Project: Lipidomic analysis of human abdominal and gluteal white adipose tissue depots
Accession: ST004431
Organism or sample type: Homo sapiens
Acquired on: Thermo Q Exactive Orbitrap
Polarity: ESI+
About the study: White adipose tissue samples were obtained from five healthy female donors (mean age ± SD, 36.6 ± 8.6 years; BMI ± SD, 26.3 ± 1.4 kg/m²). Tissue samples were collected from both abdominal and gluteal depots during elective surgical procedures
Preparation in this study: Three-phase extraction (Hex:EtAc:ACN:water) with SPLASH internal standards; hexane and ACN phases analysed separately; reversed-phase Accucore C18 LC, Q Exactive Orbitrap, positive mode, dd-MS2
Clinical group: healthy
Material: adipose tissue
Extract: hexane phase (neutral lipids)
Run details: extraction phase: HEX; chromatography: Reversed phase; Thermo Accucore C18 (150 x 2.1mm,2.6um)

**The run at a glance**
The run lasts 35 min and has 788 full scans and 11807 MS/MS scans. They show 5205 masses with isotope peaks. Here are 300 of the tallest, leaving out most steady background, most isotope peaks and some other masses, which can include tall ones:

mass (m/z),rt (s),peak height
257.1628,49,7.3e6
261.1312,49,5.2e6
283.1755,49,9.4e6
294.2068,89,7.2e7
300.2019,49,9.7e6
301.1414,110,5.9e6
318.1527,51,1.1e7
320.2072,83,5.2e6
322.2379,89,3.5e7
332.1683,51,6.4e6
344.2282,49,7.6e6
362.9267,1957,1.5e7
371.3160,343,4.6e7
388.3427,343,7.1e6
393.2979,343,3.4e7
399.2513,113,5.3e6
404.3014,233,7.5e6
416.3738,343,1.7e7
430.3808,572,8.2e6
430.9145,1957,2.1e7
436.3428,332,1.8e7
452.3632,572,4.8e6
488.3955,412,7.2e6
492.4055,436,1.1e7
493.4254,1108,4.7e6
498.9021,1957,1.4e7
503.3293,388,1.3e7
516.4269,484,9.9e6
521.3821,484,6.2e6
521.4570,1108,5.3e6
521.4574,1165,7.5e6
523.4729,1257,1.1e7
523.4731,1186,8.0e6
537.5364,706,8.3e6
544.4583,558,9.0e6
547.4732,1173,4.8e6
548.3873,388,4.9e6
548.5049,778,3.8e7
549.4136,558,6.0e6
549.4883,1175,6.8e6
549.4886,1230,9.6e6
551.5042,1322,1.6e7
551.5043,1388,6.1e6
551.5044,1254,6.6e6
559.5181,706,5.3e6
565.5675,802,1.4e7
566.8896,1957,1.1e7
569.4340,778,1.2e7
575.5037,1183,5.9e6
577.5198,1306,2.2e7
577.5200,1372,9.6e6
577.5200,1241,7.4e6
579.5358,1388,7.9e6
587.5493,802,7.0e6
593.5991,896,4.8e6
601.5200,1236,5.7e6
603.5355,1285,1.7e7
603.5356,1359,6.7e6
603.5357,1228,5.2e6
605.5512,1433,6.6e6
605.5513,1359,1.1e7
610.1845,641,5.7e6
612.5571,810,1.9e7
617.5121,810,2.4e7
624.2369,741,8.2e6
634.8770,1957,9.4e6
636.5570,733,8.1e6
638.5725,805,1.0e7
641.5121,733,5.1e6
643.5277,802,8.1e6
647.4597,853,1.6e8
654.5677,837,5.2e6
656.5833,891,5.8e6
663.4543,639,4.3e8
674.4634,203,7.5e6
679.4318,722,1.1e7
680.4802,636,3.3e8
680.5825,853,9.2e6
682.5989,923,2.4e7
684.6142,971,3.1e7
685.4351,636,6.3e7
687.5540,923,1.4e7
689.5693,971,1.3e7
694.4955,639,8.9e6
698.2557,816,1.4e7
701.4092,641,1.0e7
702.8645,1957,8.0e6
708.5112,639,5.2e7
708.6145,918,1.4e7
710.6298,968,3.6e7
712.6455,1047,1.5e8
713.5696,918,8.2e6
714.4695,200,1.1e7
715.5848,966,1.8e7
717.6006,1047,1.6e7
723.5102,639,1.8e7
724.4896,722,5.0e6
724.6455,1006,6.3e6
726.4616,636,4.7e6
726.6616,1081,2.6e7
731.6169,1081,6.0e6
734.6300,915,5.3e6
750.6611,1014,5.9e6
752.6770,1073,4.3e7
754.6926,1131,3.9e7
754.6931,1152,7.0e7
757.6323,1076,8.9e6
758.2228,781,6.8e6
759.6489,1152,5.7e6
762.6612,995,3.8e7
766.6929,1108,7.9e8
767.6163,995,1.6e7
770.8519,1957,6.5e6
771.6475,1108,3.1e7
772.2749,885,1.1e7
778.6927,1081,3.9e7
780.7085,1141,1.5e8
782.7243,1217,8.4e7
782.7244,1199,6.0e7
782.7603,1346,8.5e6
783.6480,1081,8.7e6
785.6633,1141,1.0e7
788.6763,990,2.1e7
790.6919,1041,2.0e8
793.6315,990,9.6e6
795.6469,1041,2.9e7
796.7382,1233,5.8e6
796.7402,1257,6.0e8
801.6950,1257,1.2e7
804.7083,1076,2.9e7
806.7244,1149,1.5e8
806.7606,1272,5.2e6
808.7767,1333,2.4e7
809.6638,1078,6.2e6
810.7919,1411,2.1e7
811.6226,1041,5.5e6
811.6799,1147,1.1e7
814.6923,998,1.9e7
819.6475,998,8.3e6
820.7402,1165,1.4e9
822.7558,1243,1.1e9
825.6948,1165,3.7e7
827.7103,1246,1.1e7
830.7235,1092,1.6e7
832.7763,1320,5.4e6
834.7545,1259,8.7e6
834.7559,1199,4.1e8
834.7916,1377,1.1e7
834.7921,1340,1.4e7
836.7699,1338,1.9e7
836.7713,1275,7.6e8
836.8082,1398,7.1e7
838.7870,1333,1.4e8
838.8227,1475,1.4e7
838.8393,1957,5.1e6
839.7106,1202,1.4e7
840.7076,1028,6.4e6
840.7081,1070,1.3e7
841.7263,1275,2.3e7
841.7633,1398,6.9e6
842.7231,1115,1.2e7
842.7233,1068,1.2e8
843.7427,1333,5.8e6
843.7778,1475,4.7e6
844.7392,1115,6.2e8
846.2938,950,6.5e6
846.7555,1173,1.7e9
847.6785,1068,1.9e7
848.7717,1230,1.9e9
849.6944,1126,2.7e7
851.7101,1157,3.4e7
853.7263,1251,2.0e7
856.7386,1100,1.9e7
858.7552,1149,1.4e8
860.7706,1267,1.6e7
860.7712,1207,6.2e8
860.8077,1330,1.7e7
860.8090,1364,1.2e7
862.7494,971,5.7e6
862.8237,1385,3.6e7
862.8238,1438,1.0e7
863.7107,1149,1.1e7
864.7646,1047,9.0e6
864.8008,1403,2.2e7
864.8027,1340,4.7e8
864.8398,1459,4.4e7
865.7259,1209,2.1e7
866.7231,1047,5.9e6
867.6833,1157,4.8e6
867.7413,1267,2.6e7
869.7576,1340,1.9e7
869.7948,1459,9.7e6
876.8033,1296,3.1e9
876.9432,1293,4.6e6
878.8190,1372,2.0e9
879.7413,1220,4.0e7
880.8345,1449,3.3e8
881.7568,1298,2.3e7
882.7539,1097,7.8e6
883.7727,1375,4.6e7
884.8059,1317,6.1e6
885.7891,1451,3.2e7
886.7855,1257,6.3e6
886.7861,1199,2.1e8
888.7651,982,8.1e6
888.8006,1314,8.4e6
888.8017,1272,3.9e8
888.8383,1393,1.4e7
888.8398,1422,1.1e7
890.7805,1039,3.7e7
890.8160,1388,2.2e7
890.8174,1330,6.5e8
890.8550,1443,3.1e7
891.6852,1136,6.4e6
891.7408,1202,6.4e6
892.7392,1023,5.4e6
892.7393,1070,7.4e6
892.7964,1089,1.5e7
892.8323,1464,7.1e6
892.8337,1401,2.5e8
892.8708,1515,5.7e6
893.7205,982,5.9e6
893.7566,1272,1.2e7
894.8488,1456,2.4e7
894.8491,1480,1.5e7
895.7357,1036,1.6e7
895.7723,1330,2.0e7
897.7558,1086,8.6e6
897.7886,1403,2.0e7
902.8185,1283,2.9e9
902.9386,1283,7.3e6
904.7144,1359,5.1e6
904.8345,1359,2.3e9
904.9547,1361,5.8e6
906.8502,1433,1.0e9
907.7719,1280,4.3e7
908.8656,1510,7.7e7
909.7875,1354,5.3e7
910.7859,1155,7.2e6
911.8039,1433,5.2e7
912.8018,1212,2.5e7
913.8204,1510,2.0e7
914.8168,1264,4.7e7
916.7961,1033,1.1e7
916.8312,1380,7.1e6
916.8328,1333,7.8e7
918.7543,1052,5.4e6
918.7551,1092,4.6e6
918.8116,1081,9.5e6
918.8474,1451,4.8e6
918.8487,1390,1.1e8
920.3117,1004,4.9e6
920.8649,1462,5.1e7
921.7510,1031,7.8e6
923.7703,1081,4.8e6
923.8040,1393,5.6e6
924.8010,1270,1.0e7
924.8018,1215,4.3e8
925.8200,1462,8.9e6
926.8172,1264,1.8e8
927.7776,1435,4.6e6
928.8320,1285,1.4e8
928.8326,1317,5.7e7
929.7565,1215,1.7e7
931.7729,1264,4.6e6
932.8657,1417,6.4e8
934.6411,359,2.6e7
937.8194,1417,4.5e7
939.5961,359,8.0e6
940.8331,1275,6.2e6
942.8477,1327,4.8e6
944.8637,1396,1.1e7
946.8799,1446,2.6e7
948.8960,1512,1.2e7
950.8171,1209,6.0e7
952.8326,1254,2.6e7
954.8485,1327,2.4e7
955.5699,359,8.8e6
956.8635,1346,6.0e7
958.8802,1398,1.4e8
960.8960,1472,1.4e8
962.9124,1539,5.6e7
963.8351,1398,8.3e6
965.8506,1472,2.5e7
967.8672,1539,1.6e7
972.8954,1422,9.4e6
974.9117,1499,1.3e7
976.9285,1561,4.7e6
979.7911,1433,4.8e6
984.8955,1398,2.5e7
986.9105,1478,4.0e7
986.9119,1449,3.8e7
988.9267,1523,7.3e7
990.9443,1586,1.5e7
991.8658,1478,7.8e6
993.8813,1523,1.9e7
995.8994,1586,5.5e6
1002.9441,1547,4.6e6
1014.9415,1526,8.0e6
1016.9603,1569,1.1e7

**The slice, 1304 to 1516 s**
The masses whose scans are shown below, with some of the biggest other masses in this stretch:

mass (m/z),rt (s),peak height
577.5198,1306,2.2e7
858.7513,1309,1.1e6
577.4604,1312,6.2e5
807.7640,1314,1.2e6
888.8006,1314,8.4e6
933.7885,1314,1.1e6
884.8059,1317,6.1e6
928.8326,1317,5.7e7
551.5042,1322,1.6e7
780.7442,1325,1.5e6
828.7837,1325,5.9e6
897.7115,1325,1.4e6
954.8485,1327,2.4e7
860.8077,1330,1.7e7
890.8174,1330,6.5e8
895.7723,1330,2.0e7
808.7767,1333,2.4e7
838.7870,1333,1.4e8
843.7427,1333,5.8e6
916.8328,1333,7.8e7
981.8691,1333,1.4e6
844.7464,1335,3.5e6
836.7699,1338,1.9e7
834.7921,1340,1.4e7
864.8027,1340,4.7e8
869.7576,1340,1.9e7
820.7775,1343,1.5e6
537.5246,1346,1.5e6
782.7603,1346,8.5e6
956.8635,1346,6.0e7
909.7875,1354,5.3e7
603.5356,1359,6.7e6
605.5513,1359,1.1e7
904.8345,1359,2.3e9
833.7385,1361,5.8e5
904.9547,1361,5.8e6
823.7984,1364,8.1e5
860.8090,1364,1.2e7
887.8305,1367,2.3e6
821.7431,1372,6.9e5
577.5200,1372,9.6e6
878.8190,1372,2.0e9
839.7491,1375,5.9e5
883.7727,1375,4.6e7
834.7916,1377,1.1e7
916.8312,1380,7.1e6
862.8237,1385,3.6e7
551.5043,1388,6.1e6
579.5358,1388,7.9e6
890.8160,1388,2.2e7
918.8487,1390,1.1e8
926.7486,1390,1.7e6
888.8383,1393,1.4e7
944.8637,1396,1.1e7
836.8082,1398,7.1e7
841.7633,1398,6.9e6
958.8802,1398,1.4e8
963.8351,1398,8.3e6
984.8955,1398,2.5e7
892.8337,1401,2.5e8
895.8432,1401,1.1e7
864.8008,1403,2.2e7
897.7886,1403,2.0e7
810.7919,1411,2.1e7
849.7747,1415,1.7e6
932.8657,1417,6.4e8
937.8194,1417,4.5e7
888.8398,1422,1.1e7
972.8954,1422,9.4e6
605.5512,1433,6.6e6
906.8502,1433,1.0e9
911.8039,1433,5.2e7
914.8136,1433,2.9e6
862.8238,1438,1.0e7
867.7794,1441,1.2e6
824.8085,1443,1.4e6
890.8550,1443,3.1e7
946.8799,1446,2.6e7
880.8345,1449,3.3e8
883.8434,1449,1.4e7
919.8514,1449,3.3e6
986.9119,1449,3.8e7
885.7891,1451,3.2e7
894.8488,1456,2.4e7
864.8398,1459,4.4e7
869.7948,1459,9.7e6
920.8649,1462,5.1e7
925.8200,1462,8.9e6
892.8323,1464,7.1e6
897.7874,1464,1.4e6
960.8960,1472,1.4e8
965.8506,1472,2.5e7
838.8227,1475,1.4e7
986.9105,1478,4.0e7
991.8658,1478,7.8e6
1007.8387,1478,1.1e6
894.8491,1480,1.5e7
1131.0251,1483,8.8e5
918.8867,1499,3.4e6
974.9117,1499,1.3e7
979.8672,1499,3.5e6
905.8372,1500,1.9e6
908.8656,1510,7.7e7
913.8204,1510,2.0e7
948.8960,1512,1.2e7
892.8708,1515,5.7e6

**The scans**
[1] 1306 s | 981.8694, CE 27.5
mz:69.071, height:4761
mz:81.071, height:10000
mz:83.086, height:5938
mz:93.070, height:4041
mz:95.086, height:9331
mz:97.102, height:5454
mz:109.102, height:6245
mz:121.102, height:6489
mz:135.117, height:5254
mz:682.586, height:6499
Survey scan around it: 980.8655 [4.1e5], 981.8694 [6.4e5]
Tentative composition C63H114NO6+.

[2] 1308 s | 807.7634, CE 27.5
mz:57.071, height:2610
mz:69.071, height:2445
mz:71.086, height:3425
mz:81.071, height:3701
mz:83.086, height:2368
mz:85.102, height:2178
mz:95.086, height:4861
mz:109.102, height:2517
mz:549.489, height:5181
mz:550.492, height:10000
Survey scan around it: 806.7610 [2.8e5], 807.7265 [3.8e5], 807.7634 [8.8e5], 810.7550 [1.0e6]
The ion is C51H100NO5+. Estimated probability 0.97. Class: Glycerolipids. What was isolated is the M+1 isotope of that ion.

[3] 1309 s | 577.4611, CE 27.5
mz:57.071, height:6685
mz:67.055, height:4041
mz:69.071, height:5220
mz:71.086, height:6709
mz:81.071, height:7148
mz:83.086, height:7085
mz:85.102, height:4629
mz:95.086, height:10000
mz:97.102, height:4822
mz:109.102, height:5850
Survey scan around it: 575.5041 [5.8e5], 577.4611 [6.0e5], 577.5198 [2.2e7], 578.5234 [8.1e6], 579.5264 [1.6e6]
Formula candidates: C39H61O3+, score 0.55; C32H66O6P+, score 0.32. Top candidate: [M+H]+ of C39H60O3. Assuming C39H61O3+: fragment formulas: 109.102 C8H13+, 97.102 C7H13+, 95.086 C7H11+, 85.102 C6H13+, 83.086 C6H11+, 81.071 C6H9+, 71.086 C5H11+, 69.071 C5H9+, 67.055 C5H7+, 57.071 C4H9+. The spectrum may be mixed.

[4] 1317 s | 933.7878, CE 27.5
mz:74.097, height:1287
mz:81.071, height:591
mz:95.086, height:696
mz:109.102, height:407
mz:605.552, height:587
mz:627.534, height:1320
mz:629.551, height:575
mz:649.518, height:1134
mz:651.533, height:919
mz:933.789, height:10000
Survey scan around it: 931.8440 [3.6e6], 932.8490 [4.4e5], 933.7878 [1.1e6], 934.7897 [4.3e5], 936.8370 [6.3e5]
Tentative composition C59H106NaO6+.
Peak assignments: m/z 81.071 C6H9+ | m/z 95.086 C7H11+ | m/z 109.102 C8H13+ | m/z 627.534 C39H72NaO4+ | m/z 629.551 C39H74NaO4+ | m/z 649.518 C41H70NaO4+ | m/z 651.533 C41H72NaO4+ | m/z 933.789 precursor

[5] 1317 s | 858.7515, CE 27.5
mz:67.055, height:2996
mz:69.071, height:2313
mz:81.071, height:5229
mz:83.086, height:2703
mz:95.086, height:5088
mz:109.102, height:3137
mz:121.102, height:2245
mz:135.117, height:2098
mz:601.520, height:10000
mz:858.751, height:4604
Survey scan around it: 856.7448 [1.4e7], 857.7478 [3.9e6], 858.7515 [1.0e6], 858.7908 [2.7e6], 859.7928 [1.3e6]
Tentative composition C52H101NNaO6+. This ion alone may not settle the call. Estimated probability 0.78. The spectrum may be mixed.
Peak assignments: m/z 67.055 C5H7+ | m/z 69.071 C5H9+ | m/z 81.071 C6H9+ | m/z 83.086 C6H11+ | m/z 95.086 C7H11+ | m/z 109.102 C8H13+ | m/z 601.520 C37H70NaO4+ | m/z 858.751 precursor

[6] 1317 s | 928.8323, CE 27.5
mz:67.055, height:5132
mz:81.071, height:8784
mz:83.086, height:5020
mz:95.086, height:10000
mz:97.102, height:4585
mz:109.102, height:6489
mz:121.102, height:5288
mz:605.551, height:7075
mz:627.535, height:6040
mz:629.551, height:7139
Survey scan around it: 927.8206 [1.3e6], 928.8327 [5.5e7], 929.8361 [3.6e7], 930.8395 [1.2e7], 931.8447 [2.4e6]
Lipid: TG 56:4 (C59H106O6, [M+NH4]+).
Peak assignments: m/z 67.055 C5H7+ | m/z 81.071 C6H9+ | m/z 83.086 C6H11+ | m/z 95.086 C7H11+ | m/z 97.102 C7H13+ | m/z 109.102 C8H13+ | m/z 605.551 C39H73O4+ | m/z 627.535 C41H71O4+ | m/z 629.551 C41H73O4+

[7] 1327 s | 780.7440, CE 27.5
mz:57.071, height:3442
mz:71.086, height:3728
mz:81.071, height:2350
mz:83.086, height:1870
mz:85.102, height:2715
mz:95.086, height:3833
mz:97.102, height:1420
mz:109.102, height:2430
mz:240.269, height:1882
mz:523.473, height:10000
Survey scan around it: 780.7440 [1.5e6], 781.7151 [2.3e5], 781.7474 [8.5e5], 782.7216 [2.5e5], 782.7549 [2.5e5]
Tentative composition C49H98NO5+.
Peak assignments: m/z 57.071 C4H9+ | m/z 71.086 C5H11+ | m/z 81.071 C6H9+ | m/z 83.086 C6H11+ | m/z 85.102 C6H13+ | m/z 95.086 C7H11+ | m/z 97.102 C7H13+ | m/z 109.102 C8H13+ | m/z 240.269 C16H34N+ | m/z 523.473 C33H63O4+

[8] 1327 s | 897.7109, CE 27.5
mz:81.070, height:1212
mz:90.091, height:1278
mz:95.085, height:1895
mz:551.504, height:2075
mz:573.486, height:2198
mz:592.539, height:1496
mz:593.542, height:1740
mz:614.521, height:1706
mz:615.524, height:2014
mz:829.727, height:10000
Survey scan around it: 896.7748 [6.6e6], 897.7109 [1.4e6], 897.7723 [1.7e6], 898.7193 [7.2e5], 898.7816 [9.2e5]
Small ions: 95.085 C7H11+, 90.091 C4H12NO+, 81.070 C6H9+. The spectrum may be mixed.

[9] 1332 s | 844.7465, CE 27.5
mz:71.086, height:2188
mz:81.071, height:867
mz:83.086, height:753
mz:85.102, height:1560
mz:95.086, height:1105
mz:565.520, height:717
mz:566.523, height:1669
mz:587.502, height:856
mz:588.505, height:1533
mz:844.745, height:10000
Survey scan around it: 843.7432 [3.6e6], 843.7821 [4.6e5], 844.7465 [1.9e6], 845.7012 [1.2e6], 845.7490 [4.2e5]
Tentative composition C52H100NaO6+.

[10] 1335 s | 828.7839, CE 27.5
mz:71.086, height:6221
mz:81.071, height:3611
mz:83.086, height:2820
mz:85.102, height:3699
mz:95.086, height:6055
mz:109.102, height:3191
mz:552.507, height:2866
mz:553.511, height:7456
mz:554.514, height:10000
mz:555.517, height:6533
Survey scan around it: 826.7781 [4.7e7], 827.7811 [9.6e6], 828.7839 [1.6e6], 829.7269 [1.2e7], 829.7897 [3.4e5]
Small ions: 109.102 C8H13+, 95.086 C7H11+, 85.102 C6H13+, 83.086 C6H11+, 81.071 C6H9+, 71.086 C5H11+.

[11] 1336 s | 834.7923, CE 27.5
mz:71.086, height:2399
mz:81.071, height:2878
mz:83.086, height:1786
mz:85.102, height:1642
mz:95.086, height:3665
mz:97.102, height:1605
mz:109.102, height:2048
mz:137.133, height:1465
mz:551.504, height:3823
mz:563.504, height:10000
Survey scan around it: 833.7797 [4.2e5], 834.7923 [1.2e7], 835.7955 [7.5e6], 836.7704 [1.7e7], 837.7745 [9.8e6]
Likely formula C53H100O5 ([M+NH4]+, ion C53H104NO5+). Estimated probability 0.86.
Peak assignments: m/z 71.086 C5H11+ | m/z 81.071 C6H9+ | m/z 83.086 C6H11+ | m/z 85.102 C6H13+ | m/z 95.086 C7H11+ | m/z 97.102 C7H13+ | m/z 109.102 C8H13+ | m/z 137.133 C10H17+ | m/z 551.504 C35H67O4+ | m/z 563.504 C36H67O4+

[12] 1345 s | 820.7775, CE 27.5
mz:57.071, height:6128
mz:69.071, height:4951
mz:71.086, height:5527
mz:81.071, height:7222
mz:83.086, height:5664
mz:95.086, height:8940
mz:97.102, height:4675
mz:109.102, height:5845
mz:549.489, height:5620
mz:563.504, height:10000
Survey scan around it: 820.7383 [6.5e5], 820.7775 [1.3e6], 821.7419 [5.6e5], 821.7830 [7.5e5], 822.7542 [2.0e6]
Tentative composition C52H102NO5+. Estimated probability 0.52.
Peak assignments: m/z 57.071 C4H9+ | m/z 69.071 C5H9+ | m/z 71.086 C5H11+ | m/z 81.071 C6H9+ | m/z 83.086 C6H11+ | m/z 95.086 C7H11+ | m/z 97.102 C7H13+ | m/z 109.102 C8H13+ | m/z 549.489 C35H65O4+ | m/z 563.504 C36H67O4+

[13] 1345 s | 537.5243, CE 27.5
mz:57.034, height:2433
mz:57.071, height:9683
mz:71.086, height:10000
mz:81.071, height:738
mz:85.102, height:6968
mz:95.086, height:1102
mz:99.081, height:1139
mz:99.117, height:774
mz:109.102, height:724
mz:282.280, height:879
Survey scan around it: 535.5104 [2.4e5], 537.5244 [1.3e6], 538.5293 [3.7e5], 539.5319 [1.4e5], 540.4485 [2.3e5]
Tentative composition C35H69O3+. Estimated probability 0.60.
Peak assignments: m/z 57.034 C3H5O+ | m/z 57.071 C4H9+ | m/z 71.086 C5H11+ | m/z 81.071 C6H9+ | m/z 85.102 C6H13+ | m/z 95.086 C7H11+ | m/z 99.081 C6H11O+ | m/z 99.117 C7H15+ | m/z 109.102 C8H13+

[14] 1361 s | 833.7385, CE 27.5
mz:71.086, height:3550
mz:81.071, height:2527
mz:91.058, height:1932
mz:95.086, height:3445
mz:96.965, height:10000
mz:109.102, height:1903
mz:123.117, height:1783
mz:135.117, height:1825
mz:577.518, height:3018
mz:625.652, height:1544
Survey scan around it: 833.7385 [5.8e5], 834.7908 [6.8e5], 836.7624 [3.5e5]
Small ions: 109.102 C8H13+, 95.086 C7H11+, 81.071 C6H9+, 71.086 C5H11+.

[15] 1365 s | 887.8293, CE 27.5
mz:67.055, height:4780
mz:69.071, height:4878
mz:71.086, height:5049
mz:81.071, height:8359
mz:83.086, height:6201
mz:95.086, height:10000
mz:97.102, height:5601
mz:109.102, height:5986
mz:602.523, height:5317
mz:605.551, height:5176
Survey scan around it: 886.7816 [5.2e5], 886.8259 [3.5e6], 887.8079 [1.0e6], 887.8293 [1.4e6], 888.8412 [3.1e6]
Tentative composition C57H108NO5+.

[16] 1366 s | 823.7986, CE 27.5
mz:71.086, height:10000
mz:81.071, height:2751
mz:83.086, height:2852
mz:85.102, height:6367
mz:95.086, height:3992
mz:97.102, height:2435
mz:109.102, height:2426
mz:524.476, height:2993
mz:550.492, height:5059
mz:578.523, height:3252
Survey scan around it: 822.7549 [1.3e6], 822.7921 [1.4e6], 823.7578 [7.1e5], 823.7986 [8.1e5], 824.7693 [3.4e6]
Small ions: 109.102 C8H13+, 97.102 C7H13+, 95.086 C7H11+, 85.102 C6H13+, 83.086 C6H11+, 81.071 C6H9+, 71.086 C5H11+.

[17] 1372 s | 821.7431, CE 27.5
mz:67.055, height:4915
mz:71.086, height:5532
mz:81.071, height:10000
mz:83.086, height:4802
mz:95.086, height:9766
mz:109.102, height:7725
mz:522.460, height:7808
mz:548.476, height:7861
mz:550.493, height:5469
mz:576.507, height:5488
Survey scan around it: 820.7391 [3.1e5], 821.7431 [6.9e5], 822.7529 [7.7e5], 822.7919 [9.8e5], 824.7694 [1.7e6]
Tentative composition C51H98NO6+.

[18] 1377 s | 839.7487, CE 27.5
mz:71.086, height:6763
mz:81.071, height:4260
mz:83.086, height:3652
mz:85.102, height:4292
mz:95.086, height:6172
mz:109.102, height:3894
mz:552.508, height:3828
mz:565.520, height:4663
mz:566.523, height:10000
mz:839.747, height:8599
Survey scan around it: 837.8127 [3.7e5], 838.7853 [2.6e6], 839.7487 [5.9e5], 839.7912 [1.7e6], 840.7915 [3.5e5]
The ion is C53H100NaO5+. Estimated probability 0.97. Class: Glycerolipids. This ion alone may not settle the call. The spectrum may be mixed.
Peak assignments: m/z 71.086 C5H11+ | m/z 81.071 C6H9+ | m/z 83.086 C6H11+ | m/z 85.102 C6H13+ | m/z 95.086 C7H11+ | m/z 109.102 C8H13+ | m/z 839.747 precursor

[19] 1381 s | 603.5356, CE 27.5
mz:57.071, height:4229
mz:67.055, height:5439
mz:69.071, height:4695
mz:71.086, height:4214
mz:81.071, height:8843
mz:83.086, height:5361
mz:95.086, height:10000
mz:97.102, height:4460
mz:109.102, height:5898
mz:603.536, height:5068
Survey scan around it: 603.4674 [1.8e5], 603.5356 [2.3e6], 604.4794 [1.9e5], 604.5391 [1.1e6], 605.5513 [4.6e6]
Tentative composition C39H71O4+. Estimated probability 0.81.
Peak assignments: m/z 57.071 C4H9+ | m/z 67.055 C5H7+ | m/z 69.071 C5H9+ | m/z 71.086 C5H11+ | m/z 81.071 C6H9+ | m/z 83.086 C6H11+ | m/z 95.086 C7H11+ | m/z 97.102 C7H13+ | m/z 109.102 C8H13+ | m/z 603.536 precursor

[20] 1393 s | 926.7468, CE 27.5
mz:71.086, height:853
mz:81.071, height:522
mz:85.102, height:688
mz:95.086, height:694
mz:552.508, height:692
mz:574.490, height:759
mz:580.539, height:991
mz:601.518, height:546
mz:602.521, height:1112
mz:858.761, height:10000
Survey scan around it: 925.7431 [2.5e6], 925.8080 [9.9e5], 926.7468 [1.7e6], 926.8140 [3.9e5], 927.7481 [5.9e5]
Tentative composition C57H100NO8+. This spectrum alone may not be enough to confirm it. Estimated probability 0.51.
Peak assignments: m/z 71.086 C5H11+ | m/z 81.071 C6H9+ | m/z 85.102 C6H13+ | m/z 95.086 C7H11+

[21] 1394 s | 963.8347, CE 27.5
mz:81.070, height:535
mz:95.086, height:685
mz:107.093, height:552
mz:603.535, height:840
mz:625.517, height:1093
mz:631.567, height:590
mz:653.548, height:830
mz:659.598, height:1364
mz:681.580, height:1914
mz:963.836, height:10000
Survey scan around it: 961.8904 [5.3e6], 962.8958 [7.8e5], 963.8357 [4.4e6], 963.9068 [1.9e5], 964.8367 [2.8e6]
The ion is C61H112NaO6+. Estimated probability 0.96. Class: Glycerolipids.
Peak assignments: m/z 81.070 C6H9+ | m/z 95.086 C7H11+ | m/z 625.517 C39H70NaO4+ | m/z 963.836 precursor

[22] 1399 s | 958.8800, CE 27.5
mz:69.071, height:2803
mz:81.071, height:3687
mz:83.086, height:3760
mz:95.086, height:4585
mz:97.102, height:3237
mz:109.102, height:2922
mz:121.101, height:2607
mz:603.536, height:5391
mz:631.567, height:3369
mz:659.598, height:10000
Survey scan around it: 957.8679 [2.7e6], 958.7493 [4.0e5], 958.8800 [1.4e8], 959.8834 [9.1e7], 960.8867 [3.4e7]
Lipid: TG 58:3 (C61H112O6, [M+NH4]+).
Peak assignments: m/z 69.071 C5H9+ | m/z 81.071 C6H9+ | m/z 83.086 C6H11+ | m/z 95.086 C7H11+ | m/z 97.102 C7H13+ | m/z 109.102 C8H13+ | m/z 603.536 C39H71O4+ | m/z 631.567 C41H75O4+ | m/z 659.598 C43H79O4+

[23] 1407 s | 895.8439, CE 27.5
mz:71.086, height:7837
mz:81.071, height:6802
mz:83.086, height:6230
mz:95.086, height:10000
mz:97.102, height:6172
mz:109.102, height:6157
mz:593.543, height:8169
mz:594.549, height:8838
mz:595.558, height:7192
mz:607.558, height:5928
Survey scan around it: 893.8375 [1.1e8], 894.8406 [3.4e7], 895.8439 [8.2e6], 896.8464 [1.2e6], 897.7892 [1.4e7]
Small ions: 109.102 C8H13+, 97.102 C7H13+, 95.086 C7H11+, 83.086 C6H11+, 81.071 C6H9+, 71.086 C5H11+.

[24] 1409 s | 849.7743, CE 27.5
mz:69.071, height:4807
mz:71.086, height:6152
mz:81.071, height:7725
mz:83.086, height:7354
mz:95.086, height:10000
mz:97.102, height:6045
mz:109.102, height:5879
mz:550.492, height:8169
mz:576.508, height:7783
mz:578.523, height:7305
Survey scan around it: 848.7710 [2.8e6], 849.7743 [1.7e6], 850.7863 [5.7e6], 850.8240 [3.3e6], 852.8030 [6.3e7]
Tentative composition C53H102NO6+.

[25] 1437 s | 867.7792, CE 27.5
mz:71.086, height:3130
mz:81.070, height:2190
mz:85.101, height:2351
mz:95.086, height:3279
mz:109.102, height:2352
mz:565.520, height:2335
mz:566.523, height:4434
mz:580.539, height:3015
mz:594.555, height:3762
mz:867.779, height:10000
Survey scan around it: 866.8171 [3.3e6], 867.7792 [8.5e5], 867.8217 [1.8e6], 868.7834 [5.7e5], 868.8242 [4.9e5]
Tentative composition C55H104NaO5+. This ion alone may not settle the call. Estimated probability 0.86. The spectrum may be mixed.
Peak assignments: m/z 71.086 C5H11+ | m/z 81.070 C6H9+ | m/z 85.101 C6H13+ | m/z 95.086 C7H11+ | m/z 109.102 C8H13+ | m/z 867.779 precursor

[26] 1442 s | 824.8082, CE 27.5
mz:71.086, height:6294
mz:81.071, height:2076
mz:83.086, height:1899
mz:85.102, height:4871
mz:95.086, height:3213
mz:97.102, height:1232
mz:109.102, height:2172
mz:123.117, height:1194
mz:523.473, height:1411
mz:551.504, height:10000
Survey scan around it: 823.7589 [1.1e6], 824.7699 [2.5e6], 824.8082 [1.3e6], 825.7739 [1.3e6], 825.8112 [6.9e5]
Tentative composition C52H106NO5+. Estimated probability 0.75. The spectrum may be mixed.
Peak assignments: m/z 71.086 C5H11+ | m/z 81.071 C6H9+ | m/z 83.086 C6H11+ | m/z 85.102 C6H13+ | m/z 95.086 C7H11+ | m/z 97.102 C7H13+ | m/z 109.102 C8H13+

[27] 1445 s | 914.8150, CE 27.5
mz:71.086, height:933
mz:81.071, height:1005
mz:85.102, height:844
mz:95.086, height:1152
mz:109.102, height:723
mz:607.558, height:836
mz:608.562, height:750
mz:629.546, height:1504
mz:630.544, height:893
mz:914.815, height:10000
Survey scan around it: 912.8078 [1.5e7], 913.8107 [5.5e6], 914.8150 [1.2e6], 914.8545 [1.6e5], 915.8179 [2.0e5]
Small ions: 109.102 C8H13+, 95.086 C7H11+, 85.102 C6H13+, 81.071 C6H9+, 71.086 C5H11+. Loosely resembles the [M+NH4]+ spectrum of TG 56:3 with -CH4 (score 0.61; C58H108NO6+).

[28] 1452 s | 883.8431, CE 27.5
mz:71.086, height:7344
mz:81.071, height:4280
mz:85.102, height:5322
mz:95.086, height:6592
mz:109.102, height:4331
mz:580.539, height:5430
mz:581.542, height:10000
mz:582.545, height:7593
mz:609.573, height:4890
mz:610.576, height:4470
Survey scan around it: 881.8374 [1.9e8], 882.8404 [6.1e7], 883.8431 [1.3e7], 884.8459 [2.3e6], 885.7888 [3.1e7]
Small ions: 109.102 C8H13+, 95.086 C7H11+, 85.102 C6H13+, 81.071 C6H9+, 71.086 C5H11+.

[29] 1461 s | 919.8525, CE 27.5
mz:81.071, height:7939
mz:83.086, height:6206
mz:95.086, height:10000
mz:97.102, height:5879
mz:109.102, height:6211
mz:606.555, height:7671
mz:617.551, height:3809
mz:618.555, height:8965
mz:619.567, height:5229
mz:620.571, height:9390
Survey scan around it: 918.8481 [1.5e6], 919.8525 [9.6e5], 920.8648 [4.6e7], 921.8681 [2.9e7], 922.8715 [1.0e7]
Tentative composition C58H112NO6+.

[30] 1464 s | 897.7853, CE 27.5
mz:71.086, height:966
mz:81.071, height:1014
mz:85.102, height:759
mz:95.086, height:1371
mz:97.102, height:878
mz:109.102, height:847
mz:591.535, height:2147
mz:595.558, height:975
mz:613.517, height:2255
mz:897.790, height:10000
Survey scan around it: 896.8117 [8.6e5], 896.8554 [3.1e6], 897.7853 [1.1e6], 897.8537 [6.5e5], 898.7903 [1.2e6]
Tentative composition C56H106NaO6+. Estimated probability 0.89. Class: Glycerolipids.
Peak assignments: m/z 71.086 C5H11+ | m/z 81.071 C6H9+ | m/z 85.102 C6H13+ | m/z 95.086 C7H11+ | m/z 97.102 C7H13+ | m/z 109.102 C8H13+ | m/z 897.790 precursor

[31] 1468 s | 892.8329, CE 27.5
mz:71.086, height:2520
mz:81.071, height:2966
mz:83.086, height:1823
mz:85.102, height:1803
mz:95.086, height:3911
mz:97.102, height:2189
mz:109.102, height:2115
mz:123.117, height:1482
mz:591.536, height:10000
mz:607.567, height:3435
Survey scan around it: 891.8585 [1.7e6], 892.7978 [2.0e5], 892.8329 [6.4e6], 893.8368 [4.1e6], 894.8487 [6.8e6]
Lipid: TG 53:1 (C56H106O6, [M+NH4]+).
Peak assignments: m/z 71.086 C5H11+ | m/z 81.071 C6H9+ | m/z 83.086 C6H11+ | m/z 85.102 C6H13+ | m/z 95.086 C7H11+ | m/z 97.102 C7H13+ | m/z 109.102 C8H13+ | m/z 591.536 C38H71O4+ | m/z 607.567 C39H75O4+

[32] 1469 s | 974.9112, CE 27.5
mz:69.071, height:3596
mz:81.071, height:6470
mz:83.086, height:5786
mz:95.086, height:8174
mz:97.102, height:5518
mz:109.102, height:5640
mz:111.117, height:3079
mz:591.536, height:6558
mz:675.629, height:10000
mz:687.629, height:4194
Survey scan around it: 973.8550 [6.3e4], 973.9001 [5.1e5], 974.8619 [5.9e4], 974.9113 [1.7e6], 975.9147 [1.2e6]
Lipid: TG 59:2 (C62H116O6, [M+NH4]+).
Peak assignments: m/z 69.071 C5H9+ | m/z 81.071 C6H9+ | m/z 83.086 C6H11+ | m/z 95.086 C7H11+ | m/z 97.102 C7H13+ | m/z 109.102 C8H13+ | m/z 111.117 C8H15+ | m/z 591.536 C38H71O4+ | m/z 687.629 C45H83O4+

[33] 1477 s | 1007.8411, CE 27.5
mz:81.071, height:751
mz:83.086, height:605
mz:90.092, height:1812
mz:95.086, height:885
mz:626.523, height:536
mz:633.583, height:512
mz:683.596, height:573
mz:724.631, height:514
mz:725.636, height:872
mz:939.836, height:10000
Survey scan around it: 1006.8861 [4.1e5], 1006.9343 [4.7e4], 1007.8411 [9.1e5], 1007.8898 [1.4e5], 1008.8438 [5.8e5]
The ion is C63H116KO6+. This ion alone may not settle the call.

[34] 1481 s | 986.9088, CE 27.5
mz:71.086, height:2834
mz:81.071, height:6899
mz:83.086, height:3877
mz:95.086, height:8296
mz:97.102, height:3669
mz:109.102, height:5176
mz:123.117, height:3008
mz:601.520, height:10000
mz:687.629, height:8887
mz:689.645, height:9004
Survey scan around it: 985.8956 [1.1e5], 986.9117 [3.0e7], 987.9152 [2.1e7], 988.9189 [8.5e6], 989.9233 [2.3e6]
Appears at about the same time as scan 33, and the two masses fit one molecule, C63H116O6, as [M+K]+ there and [M+NH4]+ here. Level 3: TG 60:3 | C63H116O6 | [M+NH4]+.
Peak assignments: m/z 71.086 C5H11+ | m/z 81.071 C6H9+ | m/z 83.086 C6H11+ | m/z 95.086 C7H11+ | m/z 97.102 C7H13+ | m/z 109.102 C8H13+ | m/z 601.520 C39H69O4+

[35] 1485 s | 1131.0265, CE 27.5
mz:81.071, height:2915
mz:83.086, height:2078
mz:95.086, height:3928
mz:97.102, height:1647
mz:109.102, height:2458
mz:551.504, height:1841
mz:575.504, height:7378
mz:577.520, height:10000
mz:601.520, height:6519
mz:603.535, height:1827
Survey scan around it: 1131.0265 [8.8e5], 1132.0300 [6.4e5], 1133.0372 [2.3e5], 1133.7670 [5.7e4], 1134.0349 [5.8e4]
Small ions: 109.102 C8H13+, 97.102 C7H13+, 95.086 C7H11+, 83.086 C6H11+, 81.071 C6H9+.

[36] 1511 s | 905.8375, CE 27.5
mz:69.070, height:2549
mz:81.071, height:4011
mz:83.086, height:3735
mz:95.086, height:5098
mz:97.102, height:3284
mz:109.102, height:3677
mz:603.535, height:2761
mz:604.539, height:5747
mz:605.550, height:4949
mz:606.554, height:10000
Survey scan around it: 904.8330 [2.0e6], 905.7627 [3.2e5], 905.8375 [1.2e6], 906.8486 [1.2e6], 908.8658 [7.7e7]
Small ions: 109.102 C8H13+, 97.102 C7H13+, 95.086 C7H11+, 83.086 C6H11+, 81.071 C6H9+, 69.070 C5H9+.

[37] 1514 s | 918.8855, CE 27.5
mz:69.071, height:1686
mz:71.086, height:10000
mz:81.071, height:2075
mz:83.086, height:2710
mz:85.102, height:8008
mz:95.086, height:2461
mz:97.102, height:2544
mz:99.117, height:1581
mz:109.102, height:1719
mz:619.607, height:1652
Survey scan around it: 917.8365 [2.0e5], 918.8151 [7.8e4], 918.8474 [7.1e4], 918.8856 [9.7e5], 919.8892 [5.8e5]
Tentative composition C59H116NO5+.
Peak assignments: m/z 69.071 C5H9+ | m/z 71.086 C5H11+ | m/z 81.071 C6H9+ | m/z 83.086 C6H11+ | m/z 85.102 C6H13+ | m/z 95.086 C7H11+ | m/z 97.102 C7H13+ | m/z 99.117 C7H15+ | m/z 109.102 C8H13+ | m/z 619.607 C41H79O3+

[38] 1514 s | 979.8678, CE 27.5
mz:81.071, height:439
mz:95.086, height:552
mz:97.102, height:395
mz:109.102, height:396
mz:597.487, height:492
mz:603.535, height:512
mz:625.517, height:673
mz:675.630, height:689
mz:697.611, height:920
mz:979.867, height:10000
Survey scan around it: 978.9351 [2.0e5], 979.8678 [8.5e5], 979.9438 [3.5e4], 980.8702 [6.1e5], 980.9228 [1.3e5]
This mass peaks at the same time as that of scan 32, and together they fit one molecule, C62H116O6, as [M+NH4]+ there and [M+Na]+ here. The ion is then C62H116NaO6+.
Peak assignments: m/z 81.071 C6H9+ | m/z 95.086 C7H11+ | m/z 97.102 C7H13+ | m/z 109.102 C8H13+ | m/z 597.487 C37H66NaO4+ | m/z 979.867 precursor

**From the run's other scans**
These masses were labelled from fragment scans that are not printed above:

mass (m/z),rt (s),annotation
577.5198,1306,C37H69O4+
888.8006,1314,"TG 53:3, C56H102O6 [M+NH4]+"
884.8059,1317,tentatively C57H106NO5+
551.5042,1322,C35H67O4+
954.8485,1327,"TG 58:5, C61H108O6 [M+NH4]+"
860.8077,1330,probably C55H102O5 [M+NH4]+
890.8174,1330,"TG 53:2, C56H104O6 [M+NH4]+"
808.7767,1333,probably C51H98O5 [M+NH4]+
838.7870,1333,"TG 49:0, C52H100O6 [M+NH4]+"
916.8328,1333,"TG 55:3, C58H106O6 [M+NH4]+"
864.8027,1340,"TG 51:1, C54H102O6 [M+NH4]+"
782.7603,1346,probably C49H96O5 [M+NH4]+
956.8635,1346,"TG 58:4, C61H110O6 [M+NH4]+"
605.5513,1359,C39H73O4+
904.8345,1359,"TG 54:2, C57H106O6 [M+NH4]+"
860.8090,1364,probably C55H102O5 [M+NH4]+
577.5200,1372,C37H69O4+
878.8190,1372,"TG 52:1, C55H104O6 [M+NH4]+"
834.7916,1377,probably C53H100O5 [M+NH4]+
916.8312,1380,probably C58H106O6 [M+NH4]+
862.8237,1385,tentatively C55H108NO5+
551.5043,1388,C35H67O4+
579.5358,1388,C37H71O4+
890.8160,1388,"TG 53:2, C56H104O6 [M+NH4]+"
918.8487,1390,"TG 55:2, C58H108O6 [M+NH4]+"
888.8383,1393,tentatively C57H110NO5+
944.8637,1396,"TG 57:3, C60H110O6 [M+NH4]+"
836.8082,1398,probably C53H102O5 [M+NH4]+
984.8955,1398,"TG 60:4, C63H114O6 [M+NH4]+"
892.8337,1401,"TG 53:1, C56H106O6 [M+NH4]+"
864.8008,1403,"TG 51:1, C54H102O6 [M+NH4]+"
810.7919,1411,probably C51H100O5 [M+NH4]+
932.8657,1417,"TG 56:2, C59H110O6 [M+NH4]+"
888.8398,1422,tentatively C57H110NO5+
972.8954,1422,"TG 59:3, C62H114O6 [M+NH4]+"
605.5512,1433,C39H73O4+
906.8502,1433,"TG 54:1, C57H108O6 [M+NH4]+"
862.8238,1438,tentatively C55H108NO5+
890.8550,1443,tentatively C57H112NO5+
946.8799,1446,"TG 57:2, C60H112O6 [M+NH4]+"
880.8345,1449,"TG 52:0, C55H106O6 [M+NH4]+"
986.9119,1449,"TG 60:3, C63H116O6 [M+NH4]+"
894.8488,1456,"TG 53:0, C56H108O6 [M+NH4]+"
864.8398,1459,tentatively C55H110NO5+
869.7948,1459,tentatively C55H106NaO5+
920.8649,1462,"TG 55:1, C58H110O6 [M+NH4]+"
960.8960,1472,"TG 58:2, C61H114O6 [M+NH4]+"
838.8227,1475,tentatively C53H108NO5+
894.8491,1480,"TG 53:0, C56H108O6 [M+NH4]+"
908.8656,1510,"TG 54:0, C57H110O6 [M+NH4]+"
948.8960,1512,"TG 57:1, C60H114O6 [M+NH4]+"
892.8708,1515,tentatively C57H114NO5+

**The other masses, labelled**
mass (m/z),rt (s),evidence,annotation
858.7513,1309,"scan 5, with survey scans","probably an isotope peak of 855.7417, and not the ion that its scan alone suggests"
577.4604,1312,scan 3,unlabelled
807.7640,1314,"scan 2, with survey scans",probably an isotope peak of 806.7606
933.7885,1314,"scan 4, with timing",probably [M+Na]+ of the molecule that gives 928.8326 (TG 56:4)
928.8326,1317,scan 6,"TG 56:4, C59H106O6 [M+NH4]+"
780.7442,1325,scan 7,tentatively C49H98NO5+
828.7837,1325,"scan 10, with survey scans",probably an isotope peak of 824.7717
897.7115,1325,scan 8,unlabelled
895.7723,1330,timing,probably [M+Na]+ of the molecule that gives 890.8174 (TG 53:2)
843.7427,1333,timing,probably [M+Na]+ of the molecule that gives 838.7870 (TG 49:0)
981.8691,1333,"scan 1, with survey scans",probably an isotope peak of 980.8627
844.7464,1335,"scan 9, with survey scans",probably an isotope peak of 843.7427
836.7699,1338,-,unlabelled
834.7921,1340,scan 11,probably C53H100O5 [M+NH4]+
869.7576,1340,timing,probably [M+Na]+ of the molecule that gives 864.8027 (TG 51:1)
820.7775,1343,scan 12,tentatively C52H102NO5+
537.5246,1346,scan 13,tentatively C35H69O3+
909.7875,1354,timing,probably [M+Na]+ of the molecule that gives 904.8345 (TG 54:2)
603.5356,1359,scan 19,tentatively C39H71O4+
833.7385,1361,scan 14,unlabelled
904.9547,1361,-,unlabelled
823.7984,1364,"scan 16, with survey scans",probably an isotope peak of 822.7922
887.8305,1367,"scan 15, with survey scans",probably an isotope peak of 886.8240
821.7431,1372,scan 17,perhaps an isotope peak of C51H98NO6+
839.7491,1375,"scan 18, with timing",probably [M+Na]+ of the molecule that gives 834.7916 (C53H100O5)
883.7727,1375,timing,probably [M+Na]+ of the molecule that gives 878.8190 (TG 52:1)
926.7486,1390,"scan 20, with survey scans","probably an isotope peak of 925.7429, and not the ion that its scan alone suggests"
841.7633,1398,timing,probably [M+Na]+ of the molecule that gives 836.8082 (C53H102O5)
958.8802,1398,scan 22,"TG 58:3, C61H112O6 [M+NH4]+"
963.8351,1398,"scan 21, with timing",probably [M+Na]+ of the molecule that gives 958.8802 (TG 58:3)
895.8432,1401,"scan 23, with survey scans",probably an isotope peak of 892.8337
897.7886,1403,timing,probably [M+Na]+ of the molecule that gives 892.8337 (TG 53:1)
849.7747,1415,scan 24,perhaps an isotope peak of C53H102NO6+
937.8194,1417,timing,probably [M+Na]+ of the molecule that gives 932.8657 (TG 56:2)
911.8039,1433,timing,probably [M+Na]+ of the molecule that gives 906.8502 (TG 54:1)
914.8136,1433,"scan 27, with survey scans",probably an isotope peak of 911.8039
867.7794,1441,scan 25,tentatively C55H104NaO5+ (the spectrum may be mixed)
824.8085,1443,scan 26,tentatively C52H106NO5+ (the spectrum may be mixed)
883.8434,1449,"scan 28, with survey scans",probably an isotope peak of 880.8345
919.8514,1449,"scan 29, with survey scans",probably an isotope peak of 918.8474
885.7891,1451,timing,probably [M+Na]+ of the molecule that gives 880.8345 (TG 52:0)
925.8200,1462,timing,probably [M+Na]+ of the molecule that gives 920.8649 (TG 55:1)
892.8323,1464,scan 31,"TG 53:1, C56H106O6 [M+NH4]+"
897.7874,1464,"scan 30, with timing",probably [M+Na]+ of the molecule that gives 892.8323 (TG 53:1)
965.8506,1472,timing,probably [M+Na]+ of the molecule that gives 960.8960 (TG 58:2)
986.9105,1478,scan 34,"TG 60:3, C63H116O6 [M+NH4]+"
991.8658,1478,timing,probably [M+Na]+ of the molecule that gives 986.9105 (TG 60:3)
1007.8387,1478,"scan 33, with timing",probably [M+K]+ of the molecule that gives 986.9105 (TG 60:3)
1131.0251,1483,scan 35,unlabelled
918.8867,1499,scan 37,tentatively C59H116NO5+
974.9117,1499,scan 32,"TG 59:2, C62H116O6 [M+NH4]+"
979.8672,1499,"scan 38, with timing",probably [M+Na]+ of the molecule that gives 974.9117 (TG 59:2)
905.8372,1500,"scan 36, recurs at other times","unlabelled (perhaps background, or a peak's tail)"
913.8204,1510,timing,probably [M+Na]+ of the molecule that gives 908.8656 (TG 54:0)

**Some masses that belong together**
- At 1317 s, 2 masses probably come from one molecule, TG 56:4 (C59H106O6): 928.8326 [M+NH4]+ and 933.7885 [M+Na]+.
- At 1330 s, 2 masses probably come from one molecule, TG 53:2 (C56H104O6): 890.8174 [M+NH4]+ and 895.7723 [M+Na]+.
- At 1333 s, 2 masses probably come from one molecule, TG 49:0 (C52H100O6): 838.7870 [M+NH4]+ and 843.7427 [M+Na]+.
- At 1340 s, 2 masses probably come from one molecule, TG 51:1 (C54H102O6): 864.8027 [M+NH4]+ and 869.7576 [M+Na]+.
- At 1359 s, 2 masses probably come from one molecule, TG 54:2 (C57H106O6): 904.8345 [M+NH4]+ and 909.7875 [M+Na]+.
- At 1372 s, 2 masses probably come from one molecule, TG 52:1 (C55H104O6): 878.8190 [M+NH4]+ and 883.7727 [M+Na]+.
- At 1377 s, 2 masses probably come from one molecule, C53H100O5: 834.7916 [M+NH4]+ and 839.7491 [M+Na]+.
- At 1398 s, 2 masses probably come from one molecule, TG 58:3 (C61H112O6): 958.8802 [M+NH4]+ and 963.8351 [M+Na]+.
- At 1398 s, 2 masses probably come from one molecule, C53H102O5: 836.8082 [M+NH4]+ and 841.7633 [M+Na]+.
- At 1401 s, 2 masses probably come from one molecule, TG 53:1 (C56H106O6): 892.8337 [M+NH4]+ and 897.7886 [M+Na]+.
- At 1417 s, 2 masses probably come from one molecule, TG 56:2 (C59H110O6): 932.8657 [M+NH4]+ and 937.8194 [M+Na]+.
- At 1433 s, 2 masses probably come from one molecule, TG 54:1 (C57H108O6): 906.8502 [M+NH4]+ and 911.8039 [M+Na]+.
- At 1449 s, 2 masses probably come from one molecule, TG 52:0 (C55H106O6): 880.8345 [M+NH4]+ and 885.7891 [M+Na]+.
- At 1462 s, 2 masses probably come from one molecule, TG 55:1 (C58H110O6): 920.8649 [M+NH4]+ and 925.8200 [M+Na]+.
- At 1464 s, 2 masses probably come from one molecule, TG 53:1 (C56H106O6): 892.8323 [M+NH4]+ and 897.7874 [M+Na]+.
- At 1472 s, 2 masses probably come from one molecule, TG 58:2 (C61H114O6): 960.8960 [M+NH4]+ and 965.8506 [M+Na]+.
- At 1478 s, 3 masses probably come from one molecule, TG 60:3 (C63H116O6): 986.9105 [M+NH4]+, 991.8658 [M+Na]+ and 1007.8387 [M+K]+.
- At 1499 s, 2 masses probably come from one molecule, TG 59:2 (C62H116O6): 974.9117 [M+NH4]+ and 979.8672 [M+Na]+.
- At 1510 s, 2 masses probably come from one molecule, TG 54:0 (C57H110O6): 908.8656 [M+NH4]+ and 913.8204 [M+Na]+.